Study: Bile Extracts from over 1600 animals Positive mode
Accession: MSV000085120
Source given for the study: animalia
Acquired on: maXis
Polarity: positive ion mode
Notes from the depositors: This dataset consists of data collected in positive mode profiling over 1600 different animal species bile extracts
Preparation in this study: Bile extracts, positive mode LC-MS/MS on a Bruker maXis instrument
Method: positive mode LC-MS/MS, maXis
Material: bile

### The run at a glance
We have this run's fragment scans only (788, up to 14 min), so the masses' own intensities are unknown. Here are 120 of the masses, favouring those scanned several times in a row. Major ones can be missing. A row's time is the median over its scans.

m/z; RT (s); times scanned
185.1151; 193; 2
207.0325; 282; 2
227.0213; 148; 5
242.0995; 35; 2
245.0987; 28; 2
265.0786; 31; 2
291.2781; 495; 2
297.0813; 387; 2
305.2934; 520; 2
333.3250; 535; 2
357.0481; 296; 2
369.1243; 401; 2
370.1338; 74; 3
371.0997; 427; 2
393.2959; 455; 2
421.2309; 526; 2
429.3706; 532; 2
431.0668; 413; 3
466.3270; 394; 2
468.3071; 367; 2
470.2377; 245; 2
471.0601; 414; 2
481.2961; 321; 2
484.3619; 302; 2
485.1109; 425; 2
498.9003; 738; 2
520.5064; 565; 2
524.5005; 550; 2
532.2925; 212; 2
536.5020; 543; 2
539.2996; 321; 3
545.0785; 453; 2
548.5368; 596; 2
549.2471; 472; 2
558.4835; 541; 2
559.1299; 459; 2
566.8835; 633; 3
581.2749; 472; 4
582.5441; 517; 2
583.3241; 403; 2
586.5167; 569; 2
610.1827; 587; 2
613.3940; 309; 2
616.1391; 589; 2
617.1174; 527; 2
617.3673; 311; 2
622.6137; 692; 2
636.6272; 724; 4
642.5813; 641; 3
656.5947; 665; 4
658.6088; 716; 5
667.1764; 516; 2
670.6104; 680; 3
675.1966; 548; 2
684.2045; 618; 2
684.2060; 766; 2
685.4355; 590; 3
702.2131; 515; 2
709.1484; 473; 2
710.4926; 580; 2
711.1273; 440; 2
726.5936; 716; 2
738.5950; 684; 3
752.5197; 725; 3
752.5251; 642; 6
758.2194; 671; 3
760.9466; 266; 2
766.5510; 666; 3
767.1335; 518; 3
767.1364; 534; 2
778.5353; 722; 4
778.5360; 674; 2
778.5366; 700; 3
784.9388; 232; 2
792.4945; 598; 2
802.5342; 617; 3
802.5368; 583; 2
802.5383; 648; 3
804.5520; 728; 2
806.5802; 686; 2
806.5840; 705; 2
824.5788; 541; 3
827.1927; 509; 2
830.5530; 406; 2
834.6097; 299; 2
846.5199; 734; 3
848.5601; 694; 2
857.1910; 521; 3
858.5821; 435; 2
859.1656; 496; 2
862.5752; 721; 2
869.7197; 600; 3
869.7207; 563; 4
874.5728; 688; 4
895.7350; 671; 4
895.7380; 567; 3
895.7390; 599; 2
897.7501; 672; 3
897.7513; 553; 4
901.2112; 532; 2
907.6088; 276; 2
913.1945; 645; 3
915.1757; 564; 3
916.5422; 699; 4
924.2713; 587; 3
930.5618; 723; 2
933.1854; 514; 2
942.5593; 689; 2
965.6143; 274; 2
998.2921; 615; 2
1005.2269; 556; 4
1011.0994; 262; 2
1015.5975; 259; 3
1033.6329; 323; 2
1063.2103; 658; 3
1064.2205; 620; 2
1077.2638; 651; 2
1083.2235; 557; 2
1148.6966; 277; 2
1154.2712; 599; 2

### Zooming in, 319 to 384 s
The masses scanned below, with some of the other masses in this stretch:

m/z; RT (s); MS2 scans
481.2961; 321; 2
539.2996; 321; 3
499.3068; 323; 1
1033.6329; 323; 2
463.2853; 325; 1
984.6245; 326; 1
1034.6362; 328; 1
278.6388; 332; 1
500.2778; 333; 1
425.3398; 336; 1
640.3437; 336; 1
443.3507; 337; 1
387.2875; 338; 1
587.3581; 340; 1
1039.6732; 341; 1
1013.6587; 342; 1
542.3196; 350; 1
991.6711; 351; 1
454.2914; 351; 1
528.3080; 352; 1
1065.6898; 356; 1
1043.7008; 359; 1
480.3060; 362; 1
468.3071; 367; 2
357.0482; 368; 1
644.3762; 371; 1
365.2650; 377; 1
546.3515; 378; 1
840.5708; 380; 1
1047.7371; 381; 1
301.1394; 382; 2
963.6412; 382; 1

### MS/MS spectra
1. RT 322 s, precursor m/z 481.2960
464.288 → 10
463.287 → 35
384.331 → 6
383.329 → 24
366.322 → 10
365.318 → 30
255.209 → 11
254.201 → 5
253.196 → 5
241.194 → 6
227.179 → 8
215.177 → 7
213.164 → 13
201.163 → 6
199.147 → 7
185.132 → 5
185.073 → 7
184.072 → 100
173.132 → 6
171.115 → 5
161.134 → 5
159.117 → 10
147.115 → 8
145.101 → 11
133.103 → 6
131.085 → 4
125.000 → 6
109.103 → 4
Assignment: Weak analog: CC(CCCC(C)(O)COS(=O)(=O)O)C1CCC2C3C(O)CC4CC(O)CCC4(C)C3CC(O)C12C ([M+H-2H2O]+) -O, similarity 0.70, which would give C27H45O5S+. Neutral losses: H2O to 463.287. Small ions: 173.132 C13H17+, 159.117 C12H15+, 145.101 C11H13+.

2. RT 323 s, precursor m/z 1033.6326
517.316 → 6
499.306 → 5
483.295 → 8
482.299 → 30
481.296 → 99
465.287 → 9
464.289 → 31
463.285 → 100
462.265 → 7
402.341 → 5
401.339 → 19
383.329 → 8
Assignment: Tentative composition C54H97O14S2+. Confidence 0.83. Class: Steroids and steroid derivatives.
Peak formulas, by exact mass: 401.339 C27H45O2+; 383.329 C27H43O+

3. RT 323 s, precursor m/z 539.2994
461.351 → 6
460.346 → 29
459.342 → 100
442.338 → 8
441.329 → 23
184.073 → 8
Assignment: Likely formula C27H48O7S ([M+Na]+, ion C27H48NaO7S+). Confidence 0.86. Class: Steroids and steroid derivatives.
Peak formulas, by exact mass: 459.342 C27H48NaO4+ loss of SO3; 441.329 C27H46NaO3+ loss of H2O4S

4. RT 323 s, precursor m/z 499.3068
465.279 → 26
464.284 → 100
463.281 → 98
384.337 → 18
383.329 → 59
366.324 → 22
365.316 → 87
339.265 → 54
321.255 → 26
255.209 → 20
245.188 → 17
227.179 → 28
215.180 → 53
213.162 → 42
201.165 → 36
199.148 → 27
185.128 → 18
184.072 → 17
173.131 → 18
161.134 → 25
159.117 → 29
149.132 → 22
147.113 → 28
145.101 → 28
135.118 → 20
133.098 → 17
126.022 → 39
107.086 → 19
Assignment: Tentative composition C27H47O6S+.

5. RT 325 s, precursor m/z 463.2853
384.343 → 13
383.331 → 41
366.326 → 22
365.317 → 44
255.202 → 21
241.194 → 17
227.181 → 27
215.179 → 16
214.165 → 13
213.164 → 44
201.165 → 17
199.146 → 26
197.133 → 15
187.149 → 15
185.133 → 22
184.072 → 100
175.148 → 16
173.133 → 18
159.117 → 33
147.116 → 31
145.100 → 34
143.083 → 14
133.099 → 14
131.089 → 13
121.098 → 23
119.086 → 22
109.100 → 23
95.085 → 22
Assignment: Neutral losses: SO3 to 383.331. Small ions: 173.133 C13H17+, 159.117 C12H15+, 147.116 C11H15+, 119.086 C9H11+, 95.085 C7H11+.

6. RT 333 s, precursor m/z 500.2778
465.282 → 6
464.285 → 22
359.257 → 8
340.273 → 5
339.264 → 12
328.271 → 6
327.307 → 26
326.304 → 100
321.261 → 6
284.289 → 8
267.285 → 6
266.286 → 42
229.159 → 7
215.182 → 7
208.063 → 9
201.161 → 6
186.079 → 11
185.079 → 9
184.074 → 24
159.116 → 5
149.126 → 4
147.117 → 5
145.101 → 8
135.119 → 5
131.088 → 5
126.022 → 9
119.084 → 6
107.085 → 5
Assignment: The ion is C25H43NO7P+. A better scan would help confirm this. Confidence 0.96.
Peak formulas, by exact mass: 359.257 C23H35O3+ loss of C2H8NO4P; 326.304 C20H40NO2+ loss of C5H3O5P; 266.286 C18H36N+; 229.159 C16H21O+; 159.116 C12H15+; 147.117 C11H15+; 145.101 C11H13+; 119.084 C9H11+; 107.085 C8H11+

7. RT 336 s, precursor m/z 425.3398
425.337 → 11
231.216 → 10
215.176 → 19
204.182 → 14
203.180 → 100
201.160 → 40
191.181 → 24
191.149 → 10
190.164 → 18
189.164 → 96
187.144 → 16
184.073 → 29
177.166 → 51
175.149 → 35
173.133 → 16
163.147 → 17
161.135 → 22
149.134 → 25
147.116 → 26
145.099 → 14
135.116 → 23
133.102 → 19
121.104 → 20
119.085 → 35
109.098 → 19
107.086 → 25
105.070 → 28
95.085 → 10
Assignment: The ion is C29H45O2+. This ion alone may not settle the call. Confidence 0.90.
Peak formulas, by exact mass: 425.337 C29H45O2+ precursor; 203.180 C15H23+; 189.164 C14H21+; 173.133 C13H17+; 163.147 C12H19+; 147.116 C11H15+; 135.116 C10H15+; 133.102 C10H13+; 119.085 C9H11+; 107.086 C8H11+; 105.070 C8H9+; 95.085 C7H11+

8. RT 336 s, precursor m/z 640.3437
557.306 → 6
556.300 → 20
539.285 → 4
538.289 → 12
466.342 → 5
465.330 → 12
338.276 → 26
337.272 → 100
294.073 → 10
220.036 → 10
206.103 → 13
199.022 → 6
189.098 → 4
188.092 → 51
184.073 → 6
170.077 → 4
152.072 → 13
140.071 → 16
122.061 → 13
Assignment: Likely formula C29H54NO12P ([M+H]+, ion C29H55NO12P+). Confidence 0.96. Class: Glycerophospholipids.
Candidates for C29H54NO12P [M+H]+, with the chance of each: CCCCCC=CCC=CCCCCCCCC(=O)OCC(O)COP(=O)(O)OCCNCC1(O)OCC(O)C(O)C1O (44%); CCCCCC=CCC=CCCCCCCCC(=O)OC(CO)COP(=O)(O)OCCNCC1(O)OCC(O)C(O)C1O (27%); Hexosyl LPE 18:2, CCCCCC=CCC=CCCCCCCCC(=O)OC(CO)COP(=O)(O)OCCNC1OC(CO)C(O)C(O)C1O (6%); not listed (23%)
Peak formulas, by exact mass: 556.300 C28H47NO8P+; 538.289 C28H45NO7P+; 466.342 C27H49NO3P+ loss of C2H6O9; 465.330 C24H50O6P+ loss of C5H5NO6; 337.272 C21H37O3+; 220.036 C7H11NO5P+; 206.103 C8H16NO5+; 199.022 C8H7O6+; 188.092 C8H14NO4+; 184.073 C5H15NO4P+; 140.071 C7H10NO2+; 122.061 C7H8NO+

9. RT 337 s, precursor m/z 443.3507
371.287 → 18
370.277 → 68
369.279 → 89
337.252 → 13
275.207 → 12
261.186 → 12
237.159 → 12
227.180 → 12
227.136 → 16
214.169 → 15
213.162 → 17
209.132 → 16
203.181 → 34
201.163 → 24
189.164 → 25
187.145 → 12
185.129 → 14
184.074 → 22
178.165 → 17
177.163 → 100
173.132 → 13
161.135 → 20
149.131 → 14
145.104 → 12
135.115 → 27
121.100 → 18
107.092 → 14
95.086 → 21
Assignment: Tentative composition C29H47O3+.

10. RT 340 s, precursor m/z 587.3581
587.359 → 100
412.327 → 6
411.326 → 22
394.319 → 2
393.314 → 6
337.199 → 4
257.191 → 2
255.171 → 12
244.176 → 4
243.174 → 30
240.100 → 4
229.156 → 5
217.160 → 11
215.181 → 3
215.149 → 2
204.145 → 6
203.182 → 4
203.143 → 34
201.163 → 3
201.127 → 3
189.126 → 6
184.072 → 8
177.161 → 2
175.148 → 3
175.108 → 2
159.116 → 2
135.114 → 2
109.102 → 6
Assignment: Tentative composition C34H51O8+. Confidence 0.69.
Peak formulas, by exact mass: 587.359 C34H51O8+ precursor; 411.326 C28H43O2+ loss of C6H8O6; 393.314 C28H41O+ loss of C6H10O7; 337.199 C19H29O5+; 257.191 C18H25O+; 243.174 C17H23O+; 203.143 C14H19O+; 201.163 C15H21+; 201.127 C14H17O+; 189.126 C13H17O+; 175.148 C13H19+; 159.116 C12H15+; 109.102 C8H13+

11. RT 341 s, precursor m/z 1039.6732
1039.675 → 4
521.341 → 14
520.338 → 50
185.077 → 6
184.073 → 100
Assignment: Tentative composition C52H101N2O14P2+. Confidence 0.78. Class: Glycerophospholipids.
Peak formulas, by exact mass: 1039.675 C52H101N2O14P2+ precursor; 184.073 C5H15NO4P+

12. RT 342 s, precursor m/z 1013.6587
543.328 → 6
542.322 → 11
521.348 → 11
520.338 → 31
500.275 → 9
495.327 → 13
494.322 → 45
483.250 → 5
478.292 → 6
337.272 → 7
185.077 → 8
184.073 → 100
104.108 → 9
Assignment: A weak lead: LPC 16:0, C24H50NO7P, [2M+Na]+. This ion alone may not settle the call. Confidence 0.65.

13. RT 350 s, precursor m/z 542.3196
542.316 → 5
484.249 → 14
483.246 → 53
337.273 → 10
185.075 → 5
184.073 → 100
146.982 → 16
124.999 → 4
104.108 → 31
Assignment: Tentative composition C26H50NNaO7P+. Confidence 0.87. Class: Glycerophospholipids.
Peak formulas, by exact mass: 542.316 C26H50NNaO7P+ precursor; 483.246 C23H41NaO7P+ loss of C3H9N; 146.982 C2H5NaO4P+; 104.108 C5H14NO+

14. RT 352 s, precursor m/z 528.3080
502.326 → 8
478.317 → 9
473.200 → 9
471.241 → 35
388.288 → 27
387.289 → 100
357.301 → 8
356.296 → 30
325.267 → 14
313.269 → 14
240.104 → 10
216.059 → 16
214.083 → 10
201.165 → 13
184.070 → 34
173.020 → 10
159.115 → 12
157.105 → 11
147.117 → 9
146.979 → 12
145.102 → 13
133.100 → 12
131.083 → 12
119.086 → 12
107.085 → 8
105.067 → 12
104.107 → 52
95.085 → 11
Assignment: Tentative composition C27H47NO7P+. Confidence 0.78. Class: Glycerophospholipids.
Peak formulas, by exact mass: 387.289 C25H39O3+ loss of C2H8NO4P; 356.296 C24H38NO+ loss of C3H9O6P; 214.083 C6H17NO5P+; 173.020 C3H10O6P+; 159.115 C12H15+; 147.117 C11H15+; 145.102 C11H13+; 133.100 C10H13+; 119.086 C9H11+; 107.085 C8H11+; 104.107 C5H14NO+; 95.085 C7H11+

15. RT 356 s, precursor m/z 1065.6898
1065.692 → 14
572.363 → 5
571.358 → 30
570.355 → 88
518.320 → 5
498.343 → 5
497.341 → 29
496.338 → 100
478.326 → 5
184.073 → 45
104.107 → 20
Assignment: Tentative composition C52H104N2NaO14P2+. A better scan would help confirm this. Confidence 0.84.
Peak formulas, by exact mass: 1065.692 C52H104N2NaO14P2+ precursor; 104.107 C5H14NO+

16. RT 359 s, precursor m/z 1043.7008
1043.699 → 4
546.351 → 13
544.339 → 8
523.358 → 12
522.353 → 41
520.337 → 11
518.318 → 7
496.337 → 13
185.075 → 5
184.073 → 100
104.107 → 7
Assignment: The ion is C52H105N2O14P2+. Confidence 0.90. Class: Glycerophospholipids.
Peak formulas, by exact mass: 1043.699 C52H105N2O14P2+ precursor; 184.073 C5H15NO4P+; 104.107 C5H14NO+

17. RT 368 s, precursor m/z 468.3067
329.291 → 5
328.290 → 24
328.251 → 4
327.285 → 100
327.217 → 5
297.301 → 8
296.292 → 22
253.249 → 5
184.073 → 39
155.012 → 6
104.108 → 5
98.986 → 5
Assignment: The ion is C22H47NO7P+.

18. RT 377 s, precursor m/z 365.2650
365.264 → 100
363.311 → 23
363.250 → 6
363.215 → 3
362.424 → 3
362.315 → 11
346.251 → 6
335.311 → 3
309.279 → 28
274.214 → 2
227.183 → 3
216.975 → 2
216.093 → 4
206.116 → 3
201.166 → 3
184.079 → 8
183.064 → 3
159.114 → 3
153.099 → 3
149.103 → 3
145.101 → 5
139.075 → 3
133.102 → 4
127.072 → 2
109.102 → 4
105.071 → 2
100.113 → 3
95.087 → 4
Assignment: Small ions: 145.101 C11H13+, 133.102 C10H13+, 109.102 C8H13+, 105.071 C8H9+, 100.113 C6H14N+.

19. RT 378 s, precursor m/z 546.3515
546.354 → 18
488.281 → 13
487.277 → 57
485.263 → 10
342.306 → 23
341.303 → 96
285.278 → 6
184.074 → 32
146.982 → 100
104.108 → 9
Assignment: Likely the lipid LPC 18:0 (C26H54NO7P, [M+Na]+). Confidence 0.78.
Peak formulas, by exact mass: 546.354 C26H54NNaO7P+ precursor; 487.277 C23H45NaO7P+ loss of C3H9N; 341.303 C21H41O3+; 285.278 C18H37O2+; 146.982 C2H5NaO4P+; 104.108 C5H14NO+

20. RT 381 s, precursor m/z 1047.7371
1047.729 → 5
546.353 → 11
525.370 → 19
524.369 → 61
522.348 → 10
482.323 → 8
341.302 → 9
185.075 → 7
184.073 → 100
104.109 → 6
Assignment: Elutes with scan 19, and the two masses fit one molecule, C26H54NO7P, as [M+Na]+ there and [2M+H]+ here. That would make the ion C52H109N2O14P2+.
Peak formulas, by exact mass: 1047.729 C52H109N2O14P2+ precursor; 341.302 C21H41O3+; 184.073 C5H15NO4P+

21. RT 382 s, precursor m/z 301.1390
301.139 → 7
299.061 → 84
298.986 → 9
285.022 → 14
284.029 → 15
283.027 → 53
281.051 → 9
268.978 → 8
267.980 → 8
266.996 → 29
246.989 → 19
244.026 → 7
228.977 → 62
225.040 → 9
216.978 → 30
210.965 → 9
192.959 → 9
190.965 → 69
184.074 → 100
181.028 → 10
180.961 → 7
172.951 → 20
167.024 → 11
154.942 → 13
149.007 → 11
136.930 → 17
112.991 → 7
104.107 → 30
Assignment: Likely calcium adduct ion: CaC10H26N2O4Na+. Confidence 0.57.

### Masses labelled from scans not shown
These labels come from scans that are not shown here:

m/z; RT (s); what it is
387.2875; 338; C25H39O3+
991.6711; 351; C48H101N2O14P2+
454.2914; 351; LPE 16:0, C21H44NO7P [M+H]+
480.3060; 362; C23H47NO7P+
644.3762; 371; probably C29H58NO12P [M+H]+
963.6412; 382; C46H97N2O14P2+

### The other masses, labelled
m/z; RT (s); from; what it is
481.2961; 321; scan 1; not assigned
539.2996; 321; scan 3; probably C27H48O7S [M+Na]+
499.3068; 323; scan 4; tentatively C27H47O6S+
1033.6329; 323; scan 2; tentatively C54H97O14S2+
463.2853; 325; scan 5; not assigned
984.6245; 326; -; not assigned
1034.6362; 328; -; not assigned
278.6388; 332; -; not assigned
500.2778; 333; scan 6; probably C25H43NO7P+
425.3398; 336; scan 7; probably C29H45O2+
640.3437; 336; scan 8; probably C29H54NO12P [M+H]+
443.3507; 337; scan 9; tentatively C29H47O3+
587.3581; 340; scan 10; tentatively C34H51O8+
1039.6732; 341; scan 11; tentatively C52H101N2O14P2+
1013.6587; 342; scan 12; tentatively LPC 16:0, C24H50NO7P [2M+Na]+
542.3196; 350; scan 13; tentatively C26H50NNaO7P+
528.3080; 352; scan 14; tentatively C27H47NO7P+
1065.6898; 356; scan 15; tentatively C52H104N2NaO14P2+
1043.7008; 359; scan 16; C52H105N2O14P2+
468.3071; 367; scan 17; probably C22H47NO7P+
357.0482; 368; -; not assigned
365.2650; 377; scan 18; not assigned
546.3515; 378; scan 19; likely LPC 18:0, C26H54NO7P [M+Na]+
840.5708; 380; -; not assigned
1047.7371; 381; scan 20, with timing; probably [2M+H]+ of the molecule that gives 546.3515 (likely LPC 18:0)
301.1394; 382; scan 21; probably a calcium adduct ion

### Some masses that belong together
- At 378 s, 2 masses probably come from one molecule, likely LPC 18:0 (C26H54NO7P): 546.3515 [M+Na]+ and 1047.7371 [2M+H]+.